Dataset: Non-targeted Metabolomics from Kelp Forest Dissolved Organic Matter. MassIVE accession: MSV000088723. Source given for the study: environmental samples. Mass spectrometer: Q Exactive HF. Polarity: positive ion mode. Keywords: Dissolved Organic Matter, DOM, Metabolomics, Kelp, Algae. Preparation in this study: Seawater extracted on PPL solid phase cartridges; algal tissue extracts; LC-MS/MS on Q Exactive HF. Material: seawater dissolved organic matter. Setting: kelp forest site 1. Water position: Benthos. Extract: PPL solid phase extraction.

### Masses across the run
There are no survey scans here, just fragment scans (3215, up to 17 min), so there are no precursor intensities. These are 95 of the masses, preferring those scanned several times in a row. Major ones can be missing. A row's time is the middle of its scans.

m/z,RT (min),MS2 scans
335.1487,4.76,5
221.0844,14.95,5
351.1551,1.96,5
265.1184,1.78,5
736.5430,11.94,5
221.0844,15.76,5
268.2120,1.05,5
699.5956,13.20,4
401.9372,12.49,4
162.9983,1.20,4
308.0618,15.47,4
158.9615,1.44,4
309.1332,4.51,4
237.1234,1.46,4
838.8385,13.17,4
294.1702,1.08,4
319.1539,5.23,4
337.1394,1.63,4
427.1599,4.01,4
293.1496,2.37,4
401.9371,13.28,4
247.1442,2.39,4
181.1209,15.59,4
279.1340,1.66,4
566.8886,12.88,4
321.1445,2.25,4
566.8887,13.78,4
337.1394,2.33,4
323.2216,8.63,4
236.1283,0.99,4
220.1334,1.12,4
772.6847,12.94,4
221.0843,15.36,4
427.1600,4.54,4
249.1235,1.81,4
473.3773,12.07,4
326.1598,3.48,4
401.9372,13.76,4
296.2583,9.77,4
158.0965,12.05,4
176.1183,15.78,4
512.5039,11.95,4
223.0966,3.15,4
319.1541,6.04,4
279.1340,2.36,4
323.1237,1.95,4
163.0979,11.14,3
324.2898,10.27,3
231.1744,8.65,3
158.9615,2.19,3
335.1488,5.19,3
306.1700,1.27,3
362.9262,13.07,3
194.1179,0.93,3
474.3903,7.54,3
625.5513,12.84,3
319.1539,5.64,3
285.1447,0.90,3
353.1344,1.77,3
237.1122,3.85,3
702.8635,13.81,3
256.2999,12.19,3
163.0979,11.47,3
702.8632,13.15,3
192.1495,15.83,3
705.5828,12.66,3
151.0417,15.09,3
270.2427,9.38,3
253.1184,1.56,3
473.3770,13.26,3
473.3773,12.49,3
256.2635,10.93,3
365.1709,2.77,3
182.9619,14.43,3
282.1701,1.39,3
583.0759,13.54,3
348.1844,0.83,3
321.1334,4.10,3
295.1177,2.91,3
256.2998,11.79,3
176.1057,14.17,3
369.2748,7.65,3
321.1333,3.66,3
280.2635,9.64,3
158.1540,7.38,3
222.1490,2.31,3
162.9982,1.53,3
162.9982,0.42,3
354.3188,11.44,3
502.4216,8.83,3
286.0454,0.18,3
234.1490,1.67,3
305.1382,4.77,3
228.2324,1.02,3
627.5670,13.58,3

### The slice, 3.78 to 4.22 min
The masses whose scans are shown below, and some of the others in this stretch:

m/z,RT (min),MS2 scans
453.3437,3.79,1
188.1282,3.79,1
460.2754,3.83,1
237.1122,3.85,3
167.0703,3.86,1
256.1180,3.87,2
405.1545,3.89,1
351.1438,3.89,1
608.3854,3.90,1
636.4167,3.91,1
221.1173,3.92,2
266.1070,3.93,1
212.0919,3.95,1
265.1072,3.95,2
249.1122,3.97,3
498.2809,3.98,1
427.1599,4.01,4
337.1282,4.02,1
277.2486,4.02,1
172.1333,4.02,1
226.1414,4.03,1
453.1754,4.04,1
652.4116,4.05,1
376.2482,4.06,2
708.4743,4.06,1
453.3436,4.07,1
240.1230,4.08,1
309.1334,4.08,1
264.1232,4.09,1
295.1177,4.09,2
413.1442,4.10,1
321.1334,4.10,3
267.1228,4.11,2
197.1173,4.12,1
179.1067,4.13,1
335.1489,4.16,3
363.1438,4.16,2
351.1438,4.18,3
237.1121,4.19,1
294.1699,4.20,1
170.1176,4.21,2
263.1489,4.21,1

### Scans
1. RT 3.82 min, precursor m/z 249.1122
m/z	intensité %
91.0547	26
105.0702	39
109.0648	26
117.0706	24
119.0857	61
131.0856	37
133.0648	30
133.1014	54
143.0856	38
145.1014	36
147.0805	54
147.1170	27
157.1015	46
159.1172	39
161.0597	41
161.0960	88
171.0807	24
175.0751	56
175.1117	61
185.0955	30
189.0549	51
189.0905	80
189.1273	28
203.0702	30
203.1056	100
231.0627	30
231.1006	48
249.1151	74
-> Losses from the precursor: C2H6O to 203.0702, C2H4O2 to 189.0905, CH2O2 + H2O to 185.0955, C2H2O3 to 175.1117. Small ions: 159.1172 C12H15+, 157.1015 C12H13+, 147.1170 C11H15+, 147.0805 C10H11O+, 145.1014 C11H13+, 143.0856 C11H11+, 133.1014 C10H13+, 133.0648 C9H9O+, 131.0856 C10H11+, 119.0857 C9H11+, 117.0706 C9H9+, 109.0648 C7H9O+, 105.0702 C8H9+, 91.0547 C7H7+. Formula: undetermined. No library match.

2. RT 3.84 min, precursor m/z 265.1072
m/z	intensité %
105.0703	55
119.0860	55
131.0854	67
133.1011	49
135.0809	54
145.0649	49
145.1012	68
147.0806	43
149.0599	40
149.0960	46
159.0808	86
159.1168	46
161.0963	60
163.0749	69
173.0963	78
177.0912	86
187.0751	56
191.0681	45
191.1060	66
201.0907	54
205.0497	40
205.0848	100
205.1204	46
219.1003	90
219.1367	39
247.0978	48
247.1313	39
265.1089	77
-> Ion formula C14H17O5+; adduct and structure open.
Assigned peaks:
  105.0703 C8H9+
  119.0860 C9H11+
  131.0854 C10H11+
  133.1011 C10H13+
  135.0809 C9H11O+
  145.0649 C10H9O+
  145.1012 C11H13+
  147.0806 C10H11O+
  149.0599 C9H9O2+
  149.0960 C10H13O+
  159.0808 C11H11O+
  159.1168 C12H15+
  161.0963 C11H13O+
  163.0749 C10H11O2+
  173.0963 C12H13O+
  177.0912 C11H13O2+
  187.0751 C12H11O2+
  201.0907 C13H13O2+
  205.0497 C11H9O4+
  247.0978 C14H15O4+
  265.1089 precursor

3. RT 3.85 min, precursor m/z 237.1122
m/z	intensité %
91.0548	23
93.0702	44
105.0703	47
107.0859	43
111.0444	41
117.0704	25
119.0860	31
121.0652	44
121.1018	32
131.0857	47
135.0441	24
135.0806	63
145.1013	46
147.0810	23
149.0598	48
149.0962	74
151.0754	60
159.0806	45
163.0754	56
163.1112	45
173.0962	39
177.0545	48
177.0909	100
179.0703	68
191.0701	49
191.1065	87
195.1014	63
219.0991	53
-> Losses from the precursor: C2H2O to 195.1014, CH2O2 to 191.1065, C2H6O to 191.0701, C2H4O2 to 177.0909. Small ions: 173.0962 C12H13O+, 159.0806 C11H11O+, 149.0962 C10H13O+, 145.1013 C11H13+, 135.0806 C9H11O+, 131.0857 C10H11+, 121.1018 C9H13+, 121.0652 C8H9O+, 119.0860 C9H11+, 117.0704 C9H9+, 111.0444 C6H7O2+, 107.0859 C8H11+, 105.0703 C8H9+, 93.0702 C7H9+, 91.0548 C7H7+. Formula: undetermined. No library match.

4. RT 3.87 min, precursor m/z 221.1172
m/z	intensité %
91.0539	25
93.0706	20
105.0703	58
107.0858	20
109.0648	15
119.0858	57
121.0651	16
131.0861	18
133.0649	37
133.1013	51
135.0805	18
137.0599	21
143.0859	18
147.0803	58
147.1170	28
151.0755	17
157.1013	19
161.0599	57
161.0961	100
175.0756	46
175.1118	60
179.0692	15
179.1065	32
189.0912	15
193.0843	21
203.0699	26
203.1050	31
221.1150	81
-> Losses from the precursor: C2H2O to 179.1065, CH2O2 to 175.1118, C2H6O to 175.0756, C2H4O2 to 161.0961. Small ions: 161.0961 C11H13O+, 157.1013 C12H13+, 147.1170 C11H15+, 143.0859 C11H11+, 135.0805 C9H11O+, 133.1013 C10H13+, 133.0649 C9H9O+, 131.0861 C10H11+, 121.0651 C8H9O+, 119.0858 C9H11+, 109.0648 C7H9O+, 107.0858 C8H11+, 105.0703 C8H9+, 93.0706 C7H9+. Formula: undetermined. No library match.

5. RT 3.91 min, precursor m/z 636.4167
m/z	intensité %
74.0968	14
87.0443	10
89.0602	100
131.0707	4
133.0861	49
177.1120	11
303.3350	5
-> Ion C28H62NO14+, likely [M+NH4]+ of C28H58O14; structure open. Class: Organooxygen compounds.
Assigned peaks:
  87.0443 C4H7O2+
  89.0602 C4H9O2+
  131.0707 C6H11O3+
  133.0861 C6H13O3+
  177.1120 C8H17O4+
Chance of each structure for C28H58O14 [M+NH4]+:
  CCOCCOCCOCCOCCOCCOCCOCCOCCOCCOCCOCCOCCOCCO 0.19
  OCCOCCOCCOCCOCCOCCOCCCCOCCOCCOCCOCCOCCOCCO (in silico) 0.13
  not listed 0.68

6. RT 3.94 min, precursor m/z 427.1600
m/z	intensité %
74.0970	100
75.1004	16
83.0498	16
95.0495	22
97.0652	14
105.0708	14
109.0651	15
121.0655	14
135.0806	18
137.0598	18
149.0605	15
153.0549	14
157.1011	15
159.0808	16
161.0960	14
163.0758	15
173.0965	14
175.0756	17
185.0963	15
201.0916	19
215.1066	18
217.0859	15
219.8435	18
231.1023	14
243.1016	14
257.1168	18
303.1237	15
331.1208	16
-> Best ion formula, uncertain: C20H27O10+.
Assigned peaks:
  83.0498 C5H7O+
  95.0495 C6H7O+
  97.0652 C6H9O+
  105.0708 C8H9+
  109.0651 C7H9O+
  121.0655 C8H9O+
  135.0806 C9H11O+
  137.0598 C8H9O2+
  149.0605 C9H9O2+
  153.0549 C8H9O3+
  157.1011 C12H13+
  159.0808 C11H11O+
  161.0960 C11H13O+
  163.0758 C10H11O2+
  173.0965 C12H13O+
  175.0756 C11H11O2+
  185.0963 C13H13O+
  201.0916 C13H13O2+
  215.1066 C14H15O2+
  217.0859 C13H13O3+
  231.1023 C14H15O3+
  243.1016 C15H15O3+
  303.1237 C17H19O5+
Chance of each structure for C20H26O10 [M+H]+:
  spicigeroide, CC(=O)OC(C)C(OC(C)=O)C(OC(C)=O)C(C=CC1CC=CC(=O)O1)OC(C)=O 0.37
  not listed 0.63

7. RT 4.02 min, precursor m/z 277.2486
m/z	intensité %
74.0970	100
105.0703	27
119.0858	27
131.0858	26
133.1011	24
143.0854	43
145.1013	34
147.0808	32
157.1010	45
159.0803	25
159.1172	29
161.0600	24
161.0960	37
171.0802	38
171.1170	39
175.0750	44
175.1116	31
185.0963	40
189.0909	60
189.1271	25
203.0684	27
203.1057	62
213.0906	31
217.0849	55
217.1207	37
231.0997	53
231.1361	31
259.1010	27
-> Small ions: 74.0970 C4H12N+. Formula: undetermined. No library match.

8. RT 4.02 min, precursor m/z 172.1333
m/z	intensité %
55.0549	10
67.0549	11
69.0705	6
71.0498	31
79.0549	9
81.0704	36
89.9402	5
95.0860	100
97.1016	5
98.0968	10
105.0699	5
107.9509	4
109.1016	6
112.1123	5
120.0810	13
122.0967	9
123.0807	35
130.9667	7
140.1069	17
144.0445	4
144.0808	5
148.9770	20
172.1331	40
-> Ion formula C9H18NO2+; adduct and structure open.
Assigned peaks:
  55.0549 C4H7+
  67.0549 C5H7+
  69.0705 C5H9+
  71.0498 C4H7O+
  79.0549 C6H7+
  81.0704 C6H9+
  95.0860 C7H11+
  97.1016 C7H13+
  98.0968 C6H12N+
  105.0699 C8H9+
  109.1016 C8H13+
  112.1123 C7H14N+
  120.0810 C8H10N+
  122.0967 C8H12N+
  123.0807 C8H11O+
  140.1069 C8H14NO+
  172.1331 precursor

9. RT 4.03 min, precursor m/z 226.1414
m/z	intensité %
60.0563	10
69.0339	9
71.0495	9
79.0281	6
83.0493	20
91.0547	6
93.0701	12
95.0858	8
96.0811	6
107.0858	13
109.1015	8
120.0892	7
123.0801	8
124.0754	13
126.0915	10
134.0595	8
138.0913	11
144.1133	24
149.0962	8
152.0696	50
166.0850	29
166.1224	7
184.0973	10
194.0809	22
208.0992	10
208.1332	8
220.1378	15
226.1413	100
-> Small ions: 71.0495 C4H7O+. Formula: undetermined. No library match.

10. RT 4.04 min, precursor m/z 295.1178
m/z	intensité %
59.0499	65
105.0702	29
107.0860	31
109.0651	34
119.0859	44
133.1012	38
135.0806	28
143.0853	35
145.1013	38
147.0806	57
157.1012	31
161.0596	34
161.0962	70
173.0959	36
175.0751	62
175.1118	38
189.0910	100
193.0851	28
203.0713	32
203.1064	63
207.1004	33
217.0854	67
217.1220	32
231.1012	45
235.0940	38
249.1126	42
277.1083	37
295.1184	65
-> Ion C15H19O6+, likely [M+H]+ of C15H18O6; structure open.
Assigned peaks:
  59.0499 C3H7O+
  105.0702 C8H9+
  107.0860 C8H11+
  109.0651 C7H9O+
  119.0859 C9H11+
  133.1012 C10H13+
  135.0806 C9H11O+
  143.0853 C11H11+
  145.1013 C11H13+
  147.0806 C10H11O+
  157.1012 C12H13+
  161.0596 C10H9O2+
  161.0962 C11H13O+
  173.0959 C12H13O+
  175.0751 C11H11O2+
  175.1118 C12H15O+
  189.0910 C12H13O2+
  203.0713 C12H11O3+
  203.1064 C13H15O2+
  217.1220 C14H17O2+
  249.1126 C14H17O4+
  277.1083 C15H17O5+
  295.1184 precursor

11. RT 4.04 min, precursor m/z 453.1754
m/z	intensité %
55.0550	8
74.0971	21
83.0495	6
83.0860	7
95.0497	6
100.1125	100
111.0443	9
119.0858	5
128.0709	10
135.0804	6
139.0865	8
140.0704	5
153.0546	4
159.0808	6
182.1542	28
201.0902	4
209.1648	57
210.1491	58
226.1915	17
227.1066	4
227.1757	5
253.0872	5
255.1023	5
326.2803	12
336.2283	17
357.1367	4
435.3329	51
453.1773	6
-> Small ions: 139.0865 C7H11N2O+, 135.0804 C9H11O+, 128.0709 C6H10NO2+, 111.0443 C6H7O2+, 100.1125 C6H14N+, 95.0497 C6H7O+, 83.0860 C6H11+, 83.0495 C5H7O+, 74.0971 C4H12N+. Formula: undetermined. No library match.

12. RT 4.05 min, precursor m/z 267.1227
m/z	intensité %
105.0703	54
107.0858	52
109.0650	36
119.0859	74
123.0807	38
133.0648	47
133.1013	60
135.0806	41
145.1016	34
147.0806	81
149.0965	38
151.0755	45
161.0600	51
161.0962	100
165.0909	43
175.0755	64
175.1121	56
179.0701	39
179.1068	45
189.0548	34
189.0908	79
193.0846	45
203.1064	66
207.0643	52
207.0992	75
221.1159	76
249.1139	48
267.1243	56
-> Ion C14H19O5+, likely [M+H]+ of C14H18O5; structure open.
Assigned peaks:
  105.0703 C8H9+
  107.0858 C8H11+
  109.0650 C7H9O+
  119.0859 C9H11+
  123.0807 C8H11O+
  133.0648 C9H9O+
  133.1013 C10H13+
  135.0806 C9H11O+
  145.1016 C11H13+
  147.0806 C10H11O+
  149.0965 C10H13O+
  151.0755 C9H11O2+
  161.0600 C10H9O2+
  161.0962 C11H13O+
  165.0909 C10H13O2+
  175.0755 C11H11O2+
  175.1121 C12H15O+
  179.0701 C10H11O3+
  179.1068 C11H15O2+
  189.0548 C11H9O3+
  189.0908 C12H13O2+
  203.1064 C13H15O2+
  267.1243 precursor

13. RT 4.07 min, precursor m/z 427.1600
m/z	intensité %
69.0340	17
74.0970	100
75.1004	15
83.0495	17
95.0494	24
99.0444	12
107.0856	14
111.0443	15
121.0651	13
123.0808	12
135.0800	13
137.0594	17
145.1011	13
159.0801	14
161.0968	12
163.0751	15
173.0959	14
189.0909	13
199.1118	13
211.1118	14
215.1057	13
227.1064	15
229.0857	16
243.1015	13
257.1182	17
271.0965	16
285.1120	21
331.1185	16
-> Best ion formula, uncertain: C20H27O10+.
Assigned peaks:
  69.0340 C4H5O+
  83.0495 C5H7O+
  95.0494 C6H7O+
  99.0444 C5H7O2+
  107.0856 C8H11+
  111.0443 C6H7O2+
  121.0651 C8H9O+
  123.0808 C8H11O+
  135.0800 C9H11O+
  137.0594 C8H9O2+
  145.1011 C11H13+
  159.0801 C11H11O+
  161.0968 C11H13O+
  163.0751 C10H11O2+
  173.0959 C12H13O+
  189.0909 C12H13O2+
  199.1118 C14H15O+
  211.1118 C15H15O+
  227.1064 C15H15O2+
  229.0857 C14H13O3+
  243.1015 C15H15O3+
  257.1182 C16H17O3+
  285.1120 C17H17O4+
  331.1185 C18H19O6+

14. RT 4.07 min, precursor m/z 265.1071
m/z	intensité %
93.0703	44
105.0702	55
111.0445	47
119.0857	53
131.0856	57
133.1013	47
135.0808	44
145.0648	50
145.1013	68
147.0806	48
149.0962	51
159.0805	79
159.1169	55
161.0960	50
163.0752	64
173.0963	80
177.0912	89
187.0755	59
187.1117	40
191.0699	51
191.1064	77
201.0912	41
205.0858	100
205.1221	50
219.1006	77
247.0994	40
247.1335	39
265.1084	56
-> Ion formula C14H17O5+; adduct and structure open.
Assigned peaks:
  93.0703 C7H9+
  105.0702 C8H9+
  111.0445 C6H7O2+
  119.0857 C9H11+
  131.0856 C10H11+
  133.1013 C10H13+
  135.0808 C9H11O+
  145.0648 C10H9O+
  145.1013 C11H13+
  147.0806 C10H11O+
  149.0962 C10H13O+
  159.0805 C11H11O+
  159.1169 C12H15+
  161.0960 C11H13O+
  163.0752 C10H11O2+
  173.0963 C12H13O+
  177.0912 C11H13O2+
  187.0755 C12H11O2+
  187.1117 C13H15O+
  191.0699 C11H11O3+
  191.1064 C12H15O2+
  201.0912 C13H13O2+
  205.0858 C12H13O3+
  265.1084 precursor

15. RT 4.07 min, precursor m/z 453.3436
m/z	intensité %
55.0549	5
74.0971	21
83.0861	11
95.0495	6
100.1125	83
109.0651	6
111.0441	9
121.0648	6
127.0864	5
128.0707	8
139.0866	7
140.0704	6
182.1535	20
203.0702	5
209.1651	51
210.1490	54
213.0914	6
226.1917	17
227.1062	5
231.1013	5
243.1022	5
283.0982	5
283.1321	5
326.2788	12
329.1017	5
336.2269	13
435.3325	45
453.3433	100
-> Ion formula C24H45N4O4+; adduct and structure open. Class: Lactams.
Assigned peaks:
  55.0549 C4H7+
  74.0971 C4H12N+
  83.0861 C6H11+
  95.0495 C6H7O+
  100.1125 C6H14N+
  109.0651 C7H9O+
  111.0441 C6H7O2+
  121.0648 C8H9O+
  127.0864 C6H11N2O+
  128.0707 C6H10NO2+
  139.0866 C7H11N2O+
  140.0704 C7H10NO2+
  203.0702 C12H11O3+
  209.1651 C12H21N2O+
  210.1490 C12H20NO2+
  213.0914 C14H13O2+
  226.1917 C12H24N3O+
  243.1022 C15H15O3+
  453.3433 precursor

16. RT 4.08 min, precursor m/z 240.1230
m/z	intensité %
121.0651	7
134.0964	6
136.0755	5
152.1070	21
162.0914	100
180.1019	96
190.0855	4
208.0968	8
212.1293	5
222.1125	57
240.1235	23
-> Ion formula C12H18NO4+; adduct and structure open.
Assigned peaks:
  121.0651 C8H9O+
  134.0964 C9H12N+
  136.0755 C8H10NO+
  152.1070 C9H14NO+
  162.0914 C10H12NO+
  180.1019 C10H14NO2+
  208.0968 C11H14NO3+
  212.1293 C11H18NO3+
  222.1125 C12H16NO3+
  240.1235 precursor

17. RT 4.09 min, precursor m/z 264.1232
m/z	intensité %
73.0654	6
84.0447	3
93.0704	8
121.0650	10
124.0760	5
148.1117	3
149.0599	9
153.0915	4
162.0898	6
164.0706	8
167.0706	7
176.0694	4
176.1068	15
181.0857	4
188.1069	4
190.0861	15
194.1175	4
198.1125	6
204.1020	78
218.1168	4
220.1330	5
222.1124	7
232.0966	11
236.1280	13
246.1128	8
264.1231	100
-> Ion formula C14H18NO4+; adduct and structure open.
Assigned peaks:
  73.0654 C4H9O+
  84.0447 C4H6NO+
  93.0704 C7H9+
  121.0650 C8H9O+
  124.0760 C7H10NO+
  148.1117 C10H14N+
  149.0599 C9H9O2+
  153.0915 C9H13O2+
  164.0706 C9H10NO2+
  167.0706 C9H11O3+
  176.1068 C11H14NO+
  181.0857 C10H13O3+
  188.1069 C12H14NO+
  190.0861 C11H12NO2+
  194.1175 C11H16NO2+
  198.1125 C10H16NO3+
  204.1020 C12H14NO2+
  220.1330 C13H18NO2+
  222.1124 C12H16NO3+
  232.0966 C13H14NO3+
  236.1280 C13H18NO3+
  246.1128 C14H16NO3+
  264.1231 precursor

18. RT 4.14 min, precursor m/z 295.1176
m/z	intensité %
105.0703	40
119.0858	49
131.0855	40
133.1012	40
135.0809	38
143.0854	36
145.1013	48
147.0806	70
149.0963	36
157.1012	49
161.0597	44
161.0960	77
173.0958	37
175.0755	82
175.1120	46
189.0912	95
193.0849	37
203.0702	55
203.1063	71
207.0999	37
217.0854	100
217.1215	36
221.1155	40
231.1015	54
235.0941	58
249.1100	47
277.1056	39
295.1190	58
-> Ion C15H19O6+, likely [M+H]+ of C15H18O6; structure open.
Assigned peaks:
  105.0703 C8H9+
  119.0858 C9H11+
  131.0855 C10H11+
  133.1012 C10H13+
  135.0809 C9H11O+
  143.0854 C11H11+
  145.1013 C11H13+
  147.0806 C10H11O+
  149.0963 C10H13O+
  157.1012 C12H13+
  161.0597 C10H9O2+
  161.0960 C11H13O+
  173.0958 C12H13O+
  175.0755 C11H11O2+
  175.1120 C12H15O+
  189.0912 C12H13O2+
  203.0702 C12H11O3+
  203.1063 C13H15O2+
  231.1015 C14H15O3+
  295.1190 precursor

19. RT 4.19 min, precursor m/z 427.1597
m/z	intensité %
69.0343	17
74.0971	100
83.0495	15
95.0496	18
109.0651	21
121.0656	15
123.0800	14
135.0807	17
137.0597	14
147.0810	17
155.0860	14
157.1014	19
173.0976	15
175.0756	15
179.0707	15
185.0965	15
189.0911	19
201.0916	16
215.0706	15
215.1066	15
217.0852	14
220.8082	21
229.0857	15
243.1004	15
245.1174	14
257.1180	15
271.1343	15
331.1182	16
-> Best ion formula, uncertain: C20H27O10+. A better scan would help confirm this.
Assigned peaks:
  69.0343 C4H5O+
  83.0495 C5H7O+
  95.0496 C6H7O+
  109.0651 C7H9O+
  121.0656 C8H9O+
  123.0800 C8H11O+
  135.0807 C9H11O+
  137.0597 C8H9O2+
  147.0810 C10H11O+
  155.0860 C12H11+
  157.1014 C12H13+
  173.0976 C12H13O+
  175.0756 C11H11O2+
  179.0707 C10H11O3+
  185.0965 C13H13O+
  189.0911 C12H13O2+
  201.0916 C13H13O2+
  215.0706 C13H11O3+
  215.1066 C14H15O2+
  229.0857 C14H13O3+
  245.1174 C15H17O3+
  257.1180 C16H17O3+
  271.1343 C17H19O3+
  331.1182 C18H19O6+

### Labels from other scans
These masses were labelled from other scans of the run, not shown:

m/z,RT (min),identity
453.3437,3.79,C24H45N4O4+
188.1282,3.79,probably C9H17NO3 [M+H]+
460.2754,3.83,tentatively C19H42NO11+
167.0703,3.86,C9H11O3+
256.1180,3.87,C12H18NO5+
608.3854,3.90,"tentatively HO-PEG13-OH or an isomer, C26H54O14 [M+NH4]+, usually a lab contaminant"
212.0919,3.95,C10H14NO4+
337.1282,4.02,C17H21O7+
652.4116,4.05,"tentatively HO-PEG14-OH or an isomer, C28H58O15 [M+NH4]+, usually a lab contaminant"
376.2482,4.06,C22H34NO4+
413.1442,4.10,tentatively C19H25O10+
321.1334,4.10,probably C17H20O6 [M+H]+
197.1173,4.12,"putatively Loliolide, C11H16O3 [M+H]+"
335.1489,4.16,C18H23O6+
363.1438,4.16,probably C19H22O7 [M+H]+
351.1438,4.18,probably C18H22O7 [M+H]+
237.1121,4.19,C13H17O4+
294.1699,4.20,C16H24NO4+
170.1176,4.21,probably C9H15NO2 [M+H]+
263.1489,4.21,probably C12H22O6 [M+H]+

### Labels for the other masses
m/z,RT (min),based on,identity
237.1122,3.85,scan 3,unknown
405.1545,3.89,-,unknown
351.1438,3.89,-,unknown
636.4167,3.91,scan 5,"probably C28H58O14 [M+NH4]+, in a PEG-type series, so probably a contaminant"
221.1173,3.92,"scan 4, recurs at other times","unknown (perhaps background, or a peak's tail)"
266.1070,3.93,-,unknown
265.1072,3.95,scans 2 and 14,C14H17O5+
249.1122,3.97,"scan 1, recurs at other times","unknown (perhaps background, or a peak's tail)"
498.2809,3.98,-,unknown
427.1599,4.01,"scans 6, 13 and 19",tentatively C20H27O10+
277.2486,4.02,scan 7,unknown
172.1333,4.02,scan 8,C9H18NO2+
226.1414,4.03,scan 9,unknown
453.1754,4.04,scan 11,unknown
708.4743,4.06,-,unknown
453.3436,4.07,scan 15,C24H45N4O4+
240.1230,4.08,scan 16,C12H18NO4+
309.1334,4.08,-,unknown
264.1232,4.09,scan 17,C14H18NO4+
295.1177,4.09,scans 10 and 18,probably C15H18O6 [M+H]+
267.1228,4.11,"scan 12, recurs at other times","probably C14H18O5 [M+H]+ (perhaps background, or a peak's tail)"
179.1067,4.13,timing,probably [M+H-H2O]+ of the molecule that gives 197.1173 (putatively Loliolide)

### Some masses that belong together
- At 4.12 min, 2 masses probably come from one molecule, putatively Loliolide (C11H16O3): 197.1173 [M+H]+ and 179.1067 [M+H-H2O]+.